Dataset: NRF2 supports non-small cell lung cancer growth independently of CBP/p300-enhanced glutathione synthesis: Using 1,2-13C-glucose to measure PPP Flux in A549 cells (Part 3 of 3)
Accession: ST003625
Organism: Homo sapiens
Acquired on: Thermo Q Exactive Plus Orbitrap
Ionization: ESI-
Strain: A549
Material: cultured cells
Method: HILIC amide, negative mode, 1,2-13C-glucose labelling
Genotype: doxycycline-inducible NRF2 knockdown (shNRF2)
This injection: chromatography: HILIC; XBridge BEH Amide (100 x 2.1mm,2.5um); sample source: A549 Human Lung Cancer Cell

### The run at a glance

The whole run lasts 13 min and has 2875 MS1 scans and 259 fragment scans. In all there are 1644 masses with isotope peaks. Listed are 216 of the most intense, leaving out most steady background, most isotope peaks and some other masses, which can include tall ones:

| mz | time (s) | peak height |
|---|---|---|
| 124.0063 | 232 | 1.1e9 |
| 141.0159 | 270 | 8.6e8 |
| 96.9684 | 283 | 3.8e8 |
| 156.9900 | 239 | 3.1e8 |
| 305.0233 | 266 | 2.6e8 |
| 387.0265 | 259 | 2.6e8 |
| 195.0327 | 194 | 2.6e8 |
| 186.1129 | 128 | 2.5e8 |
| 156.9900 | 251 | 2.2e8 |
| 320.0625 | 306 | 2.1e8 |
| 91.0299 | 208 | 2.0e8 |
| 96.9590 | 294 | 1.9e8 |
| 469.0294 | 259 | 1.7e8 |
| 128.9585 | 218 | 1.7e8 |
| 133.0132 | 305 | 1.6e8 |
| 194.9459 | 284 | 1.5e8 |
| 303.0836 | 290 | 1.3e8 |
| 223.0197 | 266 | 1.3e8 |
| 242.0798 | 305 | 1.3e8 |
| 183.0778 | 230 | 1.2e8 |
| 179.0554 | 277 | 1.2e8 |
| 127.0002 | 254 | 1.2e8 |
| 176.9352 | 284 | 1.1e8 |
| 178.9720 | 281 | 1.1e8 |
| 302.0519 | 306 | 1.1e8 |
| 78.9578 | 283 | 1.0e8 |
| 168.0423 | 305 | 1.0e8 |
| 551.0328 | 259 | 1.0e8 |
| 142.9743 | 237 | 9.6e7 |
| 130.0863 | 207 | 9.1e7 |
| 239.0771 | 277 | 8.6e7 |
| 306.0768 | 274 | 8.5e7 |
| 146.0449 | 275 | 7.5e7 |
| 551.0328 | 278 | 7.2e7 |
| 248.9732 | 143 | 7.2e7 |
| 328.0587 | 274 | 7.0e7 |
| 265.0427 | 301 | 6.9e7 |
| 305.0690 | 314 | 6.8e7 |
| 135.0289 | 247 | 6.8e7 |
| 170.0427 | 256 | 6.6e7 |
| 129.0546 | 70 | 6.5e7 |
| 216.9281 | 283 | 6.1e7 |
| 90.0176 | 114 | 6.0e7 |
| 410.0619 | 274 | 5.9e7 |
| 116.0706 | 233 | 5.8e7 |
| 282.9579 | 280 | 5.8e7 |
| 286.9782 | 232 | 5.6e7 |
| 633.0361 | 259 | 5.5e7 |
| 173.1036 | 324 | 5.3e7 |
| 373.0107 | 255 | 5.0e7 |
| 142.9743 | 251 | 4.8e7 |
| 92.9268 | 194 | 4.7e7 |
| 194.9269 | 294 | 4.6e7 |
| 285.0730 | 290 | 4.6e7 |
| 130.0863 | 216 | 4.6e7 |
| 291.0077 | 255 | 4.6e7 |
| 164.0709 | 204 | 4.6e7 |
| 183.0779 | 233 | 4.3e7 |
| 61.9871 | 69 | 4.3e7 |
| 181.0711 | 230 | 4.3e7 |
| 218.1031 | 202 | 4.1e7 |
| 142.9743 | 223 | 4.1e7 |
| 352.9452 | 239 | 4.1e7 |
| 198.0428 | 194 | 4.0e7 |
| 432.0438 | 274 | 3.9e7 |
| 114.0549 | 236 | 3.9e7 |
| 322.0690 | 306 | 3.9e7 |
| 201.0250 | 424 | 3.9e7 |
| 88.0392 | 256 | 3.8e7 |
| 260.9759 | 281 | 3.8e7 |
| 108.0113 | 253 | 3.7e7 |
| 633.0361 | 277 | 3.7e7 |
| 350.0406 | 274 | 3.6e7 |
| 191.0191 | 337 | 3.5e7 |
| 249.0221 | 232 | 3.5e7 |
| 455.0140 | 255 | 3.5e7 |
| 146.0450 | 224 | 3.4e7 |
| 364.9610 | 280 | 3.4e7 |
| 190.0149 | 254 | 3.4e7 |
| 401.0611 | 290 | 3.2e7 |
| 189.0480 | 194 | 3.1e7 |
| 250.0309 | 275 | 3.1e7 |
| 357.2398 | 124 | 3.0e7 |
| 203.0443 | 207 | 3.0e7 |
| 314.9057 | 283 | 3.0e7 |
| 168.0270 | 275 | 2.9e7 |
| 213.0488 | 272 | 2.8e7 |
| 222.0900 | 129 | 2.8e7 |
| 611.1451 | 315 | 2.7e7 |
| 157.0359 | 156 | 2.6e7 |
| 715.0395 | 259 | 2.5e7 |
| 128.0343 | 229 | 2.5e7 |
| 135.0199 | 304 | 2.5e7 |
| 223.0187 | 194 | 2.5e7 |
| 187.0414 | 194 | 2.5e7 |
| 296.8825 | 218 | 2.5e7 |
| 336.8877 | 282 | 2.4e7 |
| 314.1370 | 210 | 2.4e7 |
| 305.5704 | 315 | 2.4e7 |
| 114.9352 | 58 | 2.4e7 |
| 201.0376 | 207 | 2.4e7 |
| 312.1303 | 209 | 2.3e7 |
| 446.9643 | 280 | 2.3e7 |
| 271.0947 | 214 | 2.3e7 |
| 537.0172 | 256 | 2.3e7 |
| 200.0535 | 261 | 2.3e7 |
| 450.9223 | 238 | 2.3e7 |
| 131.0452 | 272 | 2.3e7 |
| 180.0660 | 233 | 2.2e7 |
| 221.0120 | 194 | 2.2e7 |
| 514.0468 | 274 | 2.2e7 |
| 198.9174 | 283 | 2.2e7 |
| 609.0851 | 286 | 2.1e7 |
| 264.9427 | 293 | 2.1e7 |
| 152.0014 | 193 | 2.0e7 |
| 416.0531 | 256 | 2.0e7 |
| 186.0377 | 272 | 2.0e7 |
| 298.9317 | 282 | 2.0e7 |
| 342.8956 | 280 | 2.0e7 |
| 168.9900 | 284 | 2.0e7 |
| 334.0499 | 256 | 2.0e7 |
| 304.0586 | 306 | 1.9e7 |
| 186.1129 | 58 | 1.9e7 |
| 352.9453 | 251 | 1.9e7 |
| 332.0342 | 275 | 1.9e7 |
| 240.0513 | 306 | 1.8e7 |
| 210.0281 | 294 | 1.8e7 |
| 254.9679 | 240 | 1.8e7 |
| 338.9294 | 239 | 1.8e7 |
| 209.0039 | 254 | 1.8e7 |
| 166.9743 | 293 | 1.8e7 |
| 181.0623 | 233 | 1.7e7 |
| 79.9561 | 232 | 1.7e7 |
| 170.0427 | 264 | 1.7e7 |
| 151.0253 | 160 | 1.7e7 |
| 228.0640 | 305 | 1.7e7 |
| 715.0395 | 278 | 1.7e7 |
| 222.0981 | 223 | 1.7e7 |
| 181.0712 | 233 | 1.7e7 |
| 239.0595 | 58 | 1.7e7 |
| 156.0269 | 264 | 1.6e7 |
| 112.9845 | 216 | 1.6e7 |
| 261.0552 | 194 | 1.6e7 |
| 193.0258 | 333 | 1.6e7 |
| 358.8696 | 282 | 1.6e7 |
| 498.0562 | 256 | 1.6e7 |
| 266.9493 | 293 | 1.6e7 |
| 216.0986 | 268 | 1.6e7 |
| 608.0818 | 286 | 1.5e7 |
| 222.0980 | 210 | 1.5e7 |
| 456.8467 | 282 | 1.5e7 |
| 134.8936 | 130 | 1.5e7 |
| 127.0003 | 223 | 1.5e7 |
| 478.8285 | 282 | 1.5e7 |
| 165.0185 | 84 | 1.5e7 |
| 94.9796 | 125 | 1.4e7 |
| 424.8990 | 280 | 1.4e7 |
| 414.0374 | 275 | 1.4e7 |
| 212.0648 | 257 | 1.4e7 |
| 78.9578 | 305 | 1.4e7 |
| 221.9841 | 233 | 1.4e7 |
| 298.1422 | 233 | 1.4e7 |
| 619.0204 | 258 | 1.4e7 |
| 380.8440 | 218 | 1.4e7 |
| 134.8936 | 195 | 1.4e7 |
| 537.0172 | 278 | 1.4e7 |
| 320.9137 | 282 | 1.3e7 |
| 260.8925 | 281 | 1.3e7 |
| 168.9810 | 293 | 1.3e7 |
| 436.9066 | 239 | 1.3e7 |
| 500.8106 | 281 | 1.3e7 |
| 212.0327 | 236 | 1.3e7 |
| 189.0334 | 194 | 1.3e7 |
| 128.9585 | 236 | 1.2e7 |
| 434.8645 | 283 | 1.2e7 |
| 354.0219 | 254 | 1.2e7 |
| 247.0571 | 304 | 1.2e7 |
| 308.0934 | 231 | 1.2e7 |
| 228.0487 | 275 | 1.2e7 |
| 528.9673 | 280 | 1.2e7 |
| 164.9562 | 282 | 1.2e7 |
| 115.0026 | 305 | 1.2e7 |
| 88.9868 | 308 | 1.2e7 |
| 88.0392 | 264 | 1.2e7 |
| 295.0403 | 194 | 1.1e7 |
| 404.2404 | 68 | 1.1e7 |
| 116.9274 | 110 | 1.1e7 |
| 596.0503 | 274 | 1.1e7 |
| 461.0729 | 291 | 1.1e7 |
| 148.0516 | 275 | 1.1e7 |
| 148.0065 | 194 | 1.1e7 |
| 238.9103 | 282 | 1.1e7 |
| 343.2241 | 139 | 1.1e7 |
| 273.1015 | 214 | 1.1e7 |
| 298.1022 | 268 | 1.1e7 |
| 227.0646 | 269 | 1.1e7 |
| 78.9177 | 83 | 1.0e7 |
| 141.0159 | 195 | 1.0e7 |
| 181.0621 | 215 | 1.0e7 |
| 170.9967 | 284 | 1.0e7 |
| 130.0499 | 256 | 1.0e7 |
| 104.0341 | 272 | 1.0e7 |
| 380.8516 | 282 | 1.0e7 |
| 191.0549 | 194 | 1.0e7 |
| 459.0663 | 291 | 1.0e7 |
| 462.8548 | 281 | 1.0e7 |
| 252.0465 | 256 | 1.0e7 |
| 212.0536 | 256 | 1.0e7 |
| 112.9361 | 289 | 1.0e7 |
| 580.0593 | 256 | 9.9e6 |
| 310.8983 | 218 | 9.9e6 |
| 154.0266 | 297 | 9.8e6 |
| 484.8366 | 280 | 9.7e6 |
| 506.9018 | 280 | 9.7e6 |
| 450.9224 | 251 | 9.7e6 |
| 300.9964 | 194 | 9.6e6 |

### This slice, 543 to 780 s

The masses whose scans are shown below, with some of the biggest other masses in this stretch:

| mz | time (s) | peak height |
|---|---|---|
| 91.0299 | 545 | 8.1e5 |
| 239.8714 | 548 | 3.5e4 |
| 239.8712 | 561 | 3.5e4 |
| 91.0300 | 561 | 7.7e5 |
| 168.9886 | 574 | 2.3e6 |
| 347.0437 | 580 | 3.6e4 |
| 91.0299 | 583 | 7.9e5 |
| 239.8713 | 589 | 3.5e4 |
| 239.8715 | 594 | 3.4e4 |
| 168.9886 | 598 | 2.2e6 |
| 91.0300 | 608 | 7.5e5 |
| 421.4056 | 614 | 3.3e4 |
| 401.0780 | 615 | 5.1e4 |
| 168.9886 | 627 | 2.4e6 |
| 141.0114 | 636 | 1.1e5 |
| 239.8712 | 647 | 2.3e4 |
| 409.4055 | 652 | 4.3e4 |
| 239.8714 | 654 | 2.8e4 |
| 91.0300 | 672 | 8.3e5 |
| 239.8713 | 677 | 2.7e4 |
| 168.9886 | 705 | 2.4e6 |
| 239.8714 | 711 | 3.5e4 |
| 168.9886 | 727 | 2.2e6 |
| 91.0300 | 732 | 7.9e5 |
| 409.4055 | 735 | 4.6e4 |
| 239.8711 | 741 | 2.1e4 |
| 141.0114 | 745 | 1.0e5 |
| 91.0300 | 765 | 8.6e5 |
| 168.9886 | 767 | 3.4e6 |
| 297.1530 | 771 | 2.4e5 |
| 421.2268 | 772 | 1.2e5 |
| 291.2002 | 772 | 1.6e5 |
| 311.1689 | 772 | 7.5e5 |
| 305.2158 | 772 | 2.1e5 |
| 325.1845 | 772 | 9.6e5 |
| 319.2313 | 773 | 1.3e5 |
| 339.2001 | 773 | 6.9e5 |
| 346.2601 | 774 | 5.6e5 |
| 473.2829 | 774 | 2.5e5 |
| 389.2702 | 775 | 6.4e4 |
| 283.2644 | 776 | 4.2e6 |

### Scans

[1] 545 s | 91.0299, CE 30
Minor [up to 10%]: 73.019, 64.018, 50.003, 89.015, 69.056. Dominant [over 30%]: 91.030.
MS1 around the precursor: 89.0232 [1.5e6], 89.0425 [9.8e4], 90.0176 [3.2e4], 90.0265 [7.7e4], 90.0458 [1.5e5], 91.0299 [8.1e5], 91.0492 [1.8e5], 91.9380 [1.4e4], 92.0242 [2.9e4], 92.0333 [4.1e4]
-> Tentative composition C5H3N2-. A better scan would help confirm this.

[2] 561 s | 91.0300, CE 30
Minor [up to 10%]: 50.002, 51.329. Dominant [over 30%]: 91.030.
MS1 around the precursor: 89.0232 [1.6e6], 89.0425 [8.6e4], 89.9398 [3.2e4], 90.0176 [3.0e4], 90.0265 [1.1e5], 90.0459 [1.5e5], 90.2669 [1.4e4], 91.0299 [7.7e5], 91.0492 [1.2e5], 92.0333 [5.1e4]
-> Ion C5H3N2-, likely [M-H]- of C5H4N2; structure open. A better scan would help confirm this. Confidence 0.88.
Ranked candidates for C5H4N2 [M-H]-:
- Pyrrole-2-carbonitrile, N#Cc1ccc[nH]1: 0.21
- 1H-pyrrole-3-carbonitrile, N#Cc1cc[nH]c1: 0.09
- something else: 0.70
Peaks:
- 91.030 C5H3N2- (precursor)
- 50.002 C3N- (loss of C2H3N)

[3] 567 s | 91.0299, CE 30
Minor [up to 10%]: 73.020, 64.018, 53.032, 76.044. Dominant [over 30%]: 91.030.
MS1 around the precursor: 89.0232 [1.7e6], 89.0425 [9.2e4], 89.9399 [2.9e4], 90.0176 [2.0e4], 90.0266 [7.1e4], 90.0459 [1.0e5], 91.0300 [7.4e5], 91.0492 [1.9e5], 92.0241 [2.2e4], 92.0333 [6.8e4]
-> The ion is C5H3N2-. A better scan would help confirm this.

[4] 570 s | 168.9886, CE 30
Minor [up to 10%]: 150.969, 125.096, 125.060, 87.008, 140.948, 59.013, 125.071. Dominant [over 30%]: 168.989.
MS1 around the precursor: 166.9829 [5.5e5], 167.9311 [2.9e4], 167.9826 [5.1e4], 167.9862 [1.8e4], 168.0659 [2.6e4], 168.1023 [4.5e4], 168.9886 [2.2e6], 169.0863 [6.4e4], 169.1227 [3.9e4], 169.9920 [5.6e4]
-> Reads as inorganic or metal-containing ion. A better scan would help confirm this. Confidence 0.78.

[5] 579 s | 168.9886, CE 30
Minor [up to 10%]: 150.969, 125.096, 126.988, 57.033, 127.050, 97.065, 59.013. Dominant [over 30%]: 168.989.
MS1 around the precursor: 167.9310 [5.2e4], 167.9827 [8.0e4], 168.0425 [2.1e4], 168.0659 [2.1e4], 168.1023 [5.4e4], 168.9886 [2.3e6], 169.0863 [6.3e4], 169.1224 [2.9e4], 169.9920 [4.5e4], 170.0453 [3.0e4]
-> Reads as inorganic or metal-containing ion. A better scan would help confirm this. Confidence 0.78.

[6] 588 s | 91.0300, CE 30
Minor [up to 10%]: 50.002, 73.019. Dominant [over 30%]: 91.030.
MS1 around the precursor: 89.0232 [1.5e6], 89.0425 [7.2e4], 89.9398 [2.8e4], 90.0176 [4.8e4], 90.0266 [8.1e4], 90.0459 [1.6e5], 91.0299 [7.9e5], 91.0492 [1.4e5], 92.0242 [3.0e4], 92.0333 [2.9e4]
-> Ion C5H3N2-, likely [M-H]- of C5H4N2; structure open. A better scan would help confirm this. Confidence 0.92.
Ranked candidates for C5H4N2 [M-H]-:
- Pyrrole-2-carbonitrile, N#Cc1ccc[nH]1: 0.31
- 1H-pyrrole-3-carbonitrile, N#Cc1cc[nH]c1: 0.05
- pent-2-enedinitrile, N#CC=CCC#N: 0.03
- something else: 0.61
Peaks:
- 91.030 C5H3N2- (precursor)
- 50.002 C3N- (loss of C2H3N)

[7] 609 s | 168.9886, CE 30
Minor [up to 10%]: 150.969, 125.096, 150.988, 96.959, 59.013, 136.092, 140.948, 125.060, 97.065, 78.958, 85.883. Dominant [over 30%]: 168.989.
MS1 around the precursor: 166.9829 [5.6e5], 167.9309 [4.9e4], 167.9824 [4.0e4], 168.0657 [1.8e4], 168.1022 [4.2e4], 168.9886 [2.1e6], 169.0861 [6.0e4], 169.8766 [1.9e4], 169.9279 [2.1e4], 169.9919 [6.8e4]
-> Reads as inorganic or metal-containing ion. A better scan would help confirm this. Confidence 0.78.

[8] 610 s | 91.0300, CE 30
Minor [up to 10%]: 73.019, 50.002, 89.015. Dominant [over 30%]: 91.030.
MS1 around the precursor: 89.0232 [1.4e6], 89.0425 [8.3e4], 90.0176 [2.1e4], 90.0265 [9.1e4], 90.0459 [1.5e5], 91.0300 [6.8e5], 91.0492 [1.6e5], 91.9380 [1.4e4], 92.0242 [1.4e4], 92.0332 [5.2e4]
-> Tentative composition C5H3N2-. A better scan would help confirm this.

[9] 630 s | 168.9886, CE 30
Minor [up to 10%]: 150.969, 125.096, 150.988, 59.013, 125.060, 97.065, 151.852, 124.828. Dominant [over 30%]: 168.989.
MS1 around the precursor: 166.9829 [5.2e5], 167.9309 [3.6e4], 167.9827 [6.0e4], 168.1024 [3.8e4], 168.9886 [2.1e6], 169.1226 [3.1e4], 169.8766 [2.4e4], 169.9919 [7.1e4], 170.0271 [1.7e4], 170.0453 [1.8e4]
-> Reads as inorganic or metal-containing ion. A better scan would help confirm this. Confidence 0.78.

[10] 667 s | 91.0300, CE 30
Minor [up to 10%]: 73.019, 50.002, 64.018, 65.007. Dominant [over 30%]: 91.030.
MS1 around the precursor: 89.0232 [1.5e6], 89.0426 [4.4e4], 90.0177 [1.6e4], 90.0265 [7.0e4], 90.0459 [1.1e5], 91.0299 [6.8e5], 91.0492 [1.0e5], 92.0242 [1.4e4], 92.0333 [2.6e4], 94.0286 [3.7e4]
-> The ion is C5H3N2-. A better scan would help confirm this.

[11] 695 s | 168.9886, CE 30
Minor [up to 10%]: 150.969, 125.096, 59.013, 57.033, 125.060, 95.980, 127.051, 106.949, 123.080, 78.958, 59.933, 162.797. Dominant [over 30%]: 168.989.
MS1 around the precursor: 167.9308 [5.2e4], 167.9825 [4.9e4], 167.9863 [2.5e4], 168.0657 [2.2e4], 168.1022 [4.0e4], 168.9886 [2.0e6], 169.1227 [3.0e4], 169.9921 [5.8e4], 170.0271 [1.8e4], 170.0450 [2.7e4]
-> Reads as inorganic or metal-containing ion. A better scan would help confirm this. Confidence 0.78.

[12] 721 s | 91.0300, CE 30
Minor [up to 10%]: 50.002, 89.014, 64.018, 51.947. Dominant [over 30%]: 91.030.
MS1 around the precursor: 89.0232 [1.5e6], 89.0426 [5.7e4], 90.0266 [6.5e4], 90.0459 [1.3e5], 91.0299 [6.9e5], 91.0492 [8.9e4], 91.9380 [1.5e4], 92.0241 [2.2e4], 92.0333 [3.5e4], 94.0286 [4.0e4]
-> Ion C5H3N2-, likely [M-H]- of C5H4N2; structure open. Confidence 0.71.
Ranked candidates for C5H4N2 [M-H]-:
- Pyrrole-2-carbonitrile, N#Cc1ccc[nH]1: 0.24
- 1H-pyrrole-3-carbonitrile, N#Cc1cc[nH]c1: 0.08
- something else: 0.68
Peaks:
- 91.030 C5H3N2- (precursor)
- 64.018 C4H2N- (loss of HCN)
- 50.002 C3N- (loss of C2H3N)

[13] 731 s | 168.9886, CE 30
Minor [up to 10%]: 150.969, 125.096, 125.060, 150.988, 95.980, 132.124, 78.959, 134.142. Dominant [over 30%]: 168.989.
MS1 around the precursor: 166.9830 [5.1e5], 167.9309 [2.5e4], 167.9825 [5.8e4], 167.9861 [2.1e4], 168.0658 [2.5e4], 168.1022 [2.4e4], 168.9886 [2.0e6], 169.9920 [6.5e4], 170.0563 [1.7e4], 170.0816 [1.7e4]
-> Reads as inorganic or metal-containing ion. Confidence 0.80.

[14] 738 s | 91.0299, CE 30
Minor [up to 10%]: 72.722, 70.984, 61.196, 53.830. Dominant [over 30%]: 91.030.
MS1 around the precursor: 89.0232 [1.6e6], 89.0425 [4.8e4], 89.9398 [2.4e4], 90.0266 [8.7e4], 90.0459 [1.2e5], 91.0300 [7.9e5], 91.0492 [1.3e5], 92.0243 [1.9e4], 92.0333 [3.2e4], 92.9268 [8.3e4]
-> Tentative composition C5H3N2-. A better scan would help confirm this.

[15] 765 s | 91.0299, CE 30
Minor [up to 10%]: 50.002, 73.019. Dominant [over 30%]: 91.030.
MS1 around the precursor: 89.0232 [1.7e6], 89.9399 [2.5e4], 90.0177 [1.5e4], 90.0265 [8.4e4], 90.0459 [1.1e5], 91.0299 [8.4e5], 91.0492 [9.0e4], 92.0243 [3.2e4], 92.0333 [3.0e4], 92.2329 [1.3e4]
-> Ion C5H3N2-, likely [M-H]- of C5H4N2; structure open. A better scan would help confirm this. Confidence 0.92.
Ranked candidates for C5H4N2 [M-H]-:
- Pyrrole-2-carbonitrile, N#Cc1ccc[nH]1: 0.31
- 1H-pyrrole-3-carbonitrile, N#Cc1cc[nH]c1: 0.05
- pent-2-enedinitrile, N#CC=CCC#N: 0.03
- something else: 0.61
Peaks:
- 91.030 C5H3N2- (precursor)
- 50.002 C3N- (loss of C2H3N)

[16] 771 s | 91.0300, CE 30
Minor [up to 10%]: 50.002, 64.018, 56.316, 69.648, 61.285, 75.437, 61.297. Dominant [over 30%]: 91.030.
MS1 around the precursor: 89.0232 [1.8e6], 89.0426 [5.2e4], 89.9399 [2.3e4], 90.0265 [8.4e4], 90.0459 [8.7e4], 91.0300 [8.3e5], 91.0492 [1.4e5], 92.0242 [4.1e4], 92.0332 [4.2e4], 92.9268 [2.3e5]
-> Ion C5H3N2-, likely [M-H]- of C5H4N2; structure open.

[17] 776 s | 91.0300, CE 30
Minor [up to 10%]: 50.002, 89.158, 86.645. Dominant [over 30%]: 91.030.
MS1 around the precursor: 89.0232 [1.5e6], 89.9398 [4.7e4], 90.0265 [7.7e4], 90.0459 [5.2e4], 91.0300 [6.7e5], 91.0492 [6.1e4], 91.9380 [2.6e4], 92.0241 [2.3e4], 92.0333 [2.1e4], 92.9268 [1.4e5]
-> Ion C5H3N2-, likely [M-H]- of C5H4N2; structure open. A better scan would help confirm this. Confidence 0.92.
Ranked candidates for C5H4N2 [M-H]-:
- Pyrrole-2-carbonitrile, N#Cc1ccc[nH]1: 0.31
- 1H-pyrrole-3-carbonitrile, N#Cc1cc[nH]c1: 0.05
- pent-2-enedinitrile, N#CC=CCC#N: 0.03
- something else: 0.61
Peaks:
- 91.030 C5H3N2- (precursor)
- 50.002 C3N- (loss of C2H3N)

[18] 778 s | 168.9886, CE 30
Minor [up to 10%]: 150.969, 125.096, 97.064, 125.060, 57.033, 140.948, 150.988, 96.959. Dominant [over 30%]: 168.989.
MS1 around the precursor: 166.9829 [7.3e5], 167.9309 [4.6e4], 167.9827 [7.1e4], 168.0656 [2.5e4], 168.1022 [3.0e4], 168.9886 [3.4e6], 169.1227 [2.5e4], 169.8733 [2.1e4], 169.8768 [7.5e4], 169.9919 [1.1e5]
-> Reads as inorganic or metal-containing ion. A better scan would help confirm this. Confidence 0.78.

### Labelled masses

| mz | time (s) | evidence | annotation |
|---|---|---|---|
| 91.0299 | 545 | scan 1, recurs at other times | tentatively C5H3N2- (perhaps background, or a peak's tail) |
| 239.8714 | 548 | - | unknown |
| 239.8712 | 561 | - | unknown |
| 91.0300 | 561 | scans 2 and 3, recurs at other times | probably C5H4N2 [M-H]- (perhaps background, or a peak's tail) |
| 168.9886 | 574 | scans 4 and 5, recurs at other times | probably an inorganic or metal-containing ion (perhaps background, or a peak's tail) |
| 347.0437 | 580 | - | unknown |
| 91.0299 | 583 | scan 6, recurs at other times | probably C5H4N2 [M-H]- (perhaps background, or a peak's tail) |
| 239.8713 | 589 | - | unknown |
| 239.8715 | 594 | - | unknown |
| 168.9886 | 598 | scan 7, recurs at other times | probably an inorganic or metal-containing ion (perhaps background, or a peak's tail) |
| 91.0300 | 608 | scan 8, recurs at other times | tentatively C5H3N2- (perhaps background, or a peak's tail) |
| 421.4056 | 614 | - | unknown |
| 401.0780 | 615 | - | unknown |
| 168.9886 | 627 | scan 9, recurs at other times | probably an inorganic or metal-containing ion (perhaps background, or a peak's tail) |
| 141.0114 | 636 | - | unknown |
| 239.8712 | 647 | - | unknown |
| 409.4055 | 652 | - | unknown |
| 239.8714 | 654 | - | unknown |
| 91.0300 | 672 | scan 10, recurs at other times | probably C5H3N2- (perhaps background, or a peak's tail) |
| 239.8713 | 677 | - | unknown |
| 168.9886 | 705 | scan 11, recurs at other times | probably an inorganic or metal-containing ion (perhaps background, or a peak's tail) |
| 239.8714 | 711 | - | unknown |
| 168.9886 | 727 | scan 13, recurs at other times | probably an inorganic or metal-containing ion (perhaps background, or a peak's tail) |
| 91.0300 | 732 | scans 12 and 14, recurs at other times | probably C5H4N2 [M-H]- (perhaps background, or a peak's tail) |
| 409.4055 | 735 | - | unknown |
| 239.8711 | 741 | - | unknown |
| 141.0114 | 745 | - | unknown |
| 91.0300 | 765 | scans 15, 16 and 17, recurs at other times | probably C5H4N2 [M-H]- (perhaps background, or a peak's tail) |
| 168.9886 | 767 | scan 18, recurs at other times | probably an inorganic or metal-containing ion (perhaps background, or a peak's tail) |
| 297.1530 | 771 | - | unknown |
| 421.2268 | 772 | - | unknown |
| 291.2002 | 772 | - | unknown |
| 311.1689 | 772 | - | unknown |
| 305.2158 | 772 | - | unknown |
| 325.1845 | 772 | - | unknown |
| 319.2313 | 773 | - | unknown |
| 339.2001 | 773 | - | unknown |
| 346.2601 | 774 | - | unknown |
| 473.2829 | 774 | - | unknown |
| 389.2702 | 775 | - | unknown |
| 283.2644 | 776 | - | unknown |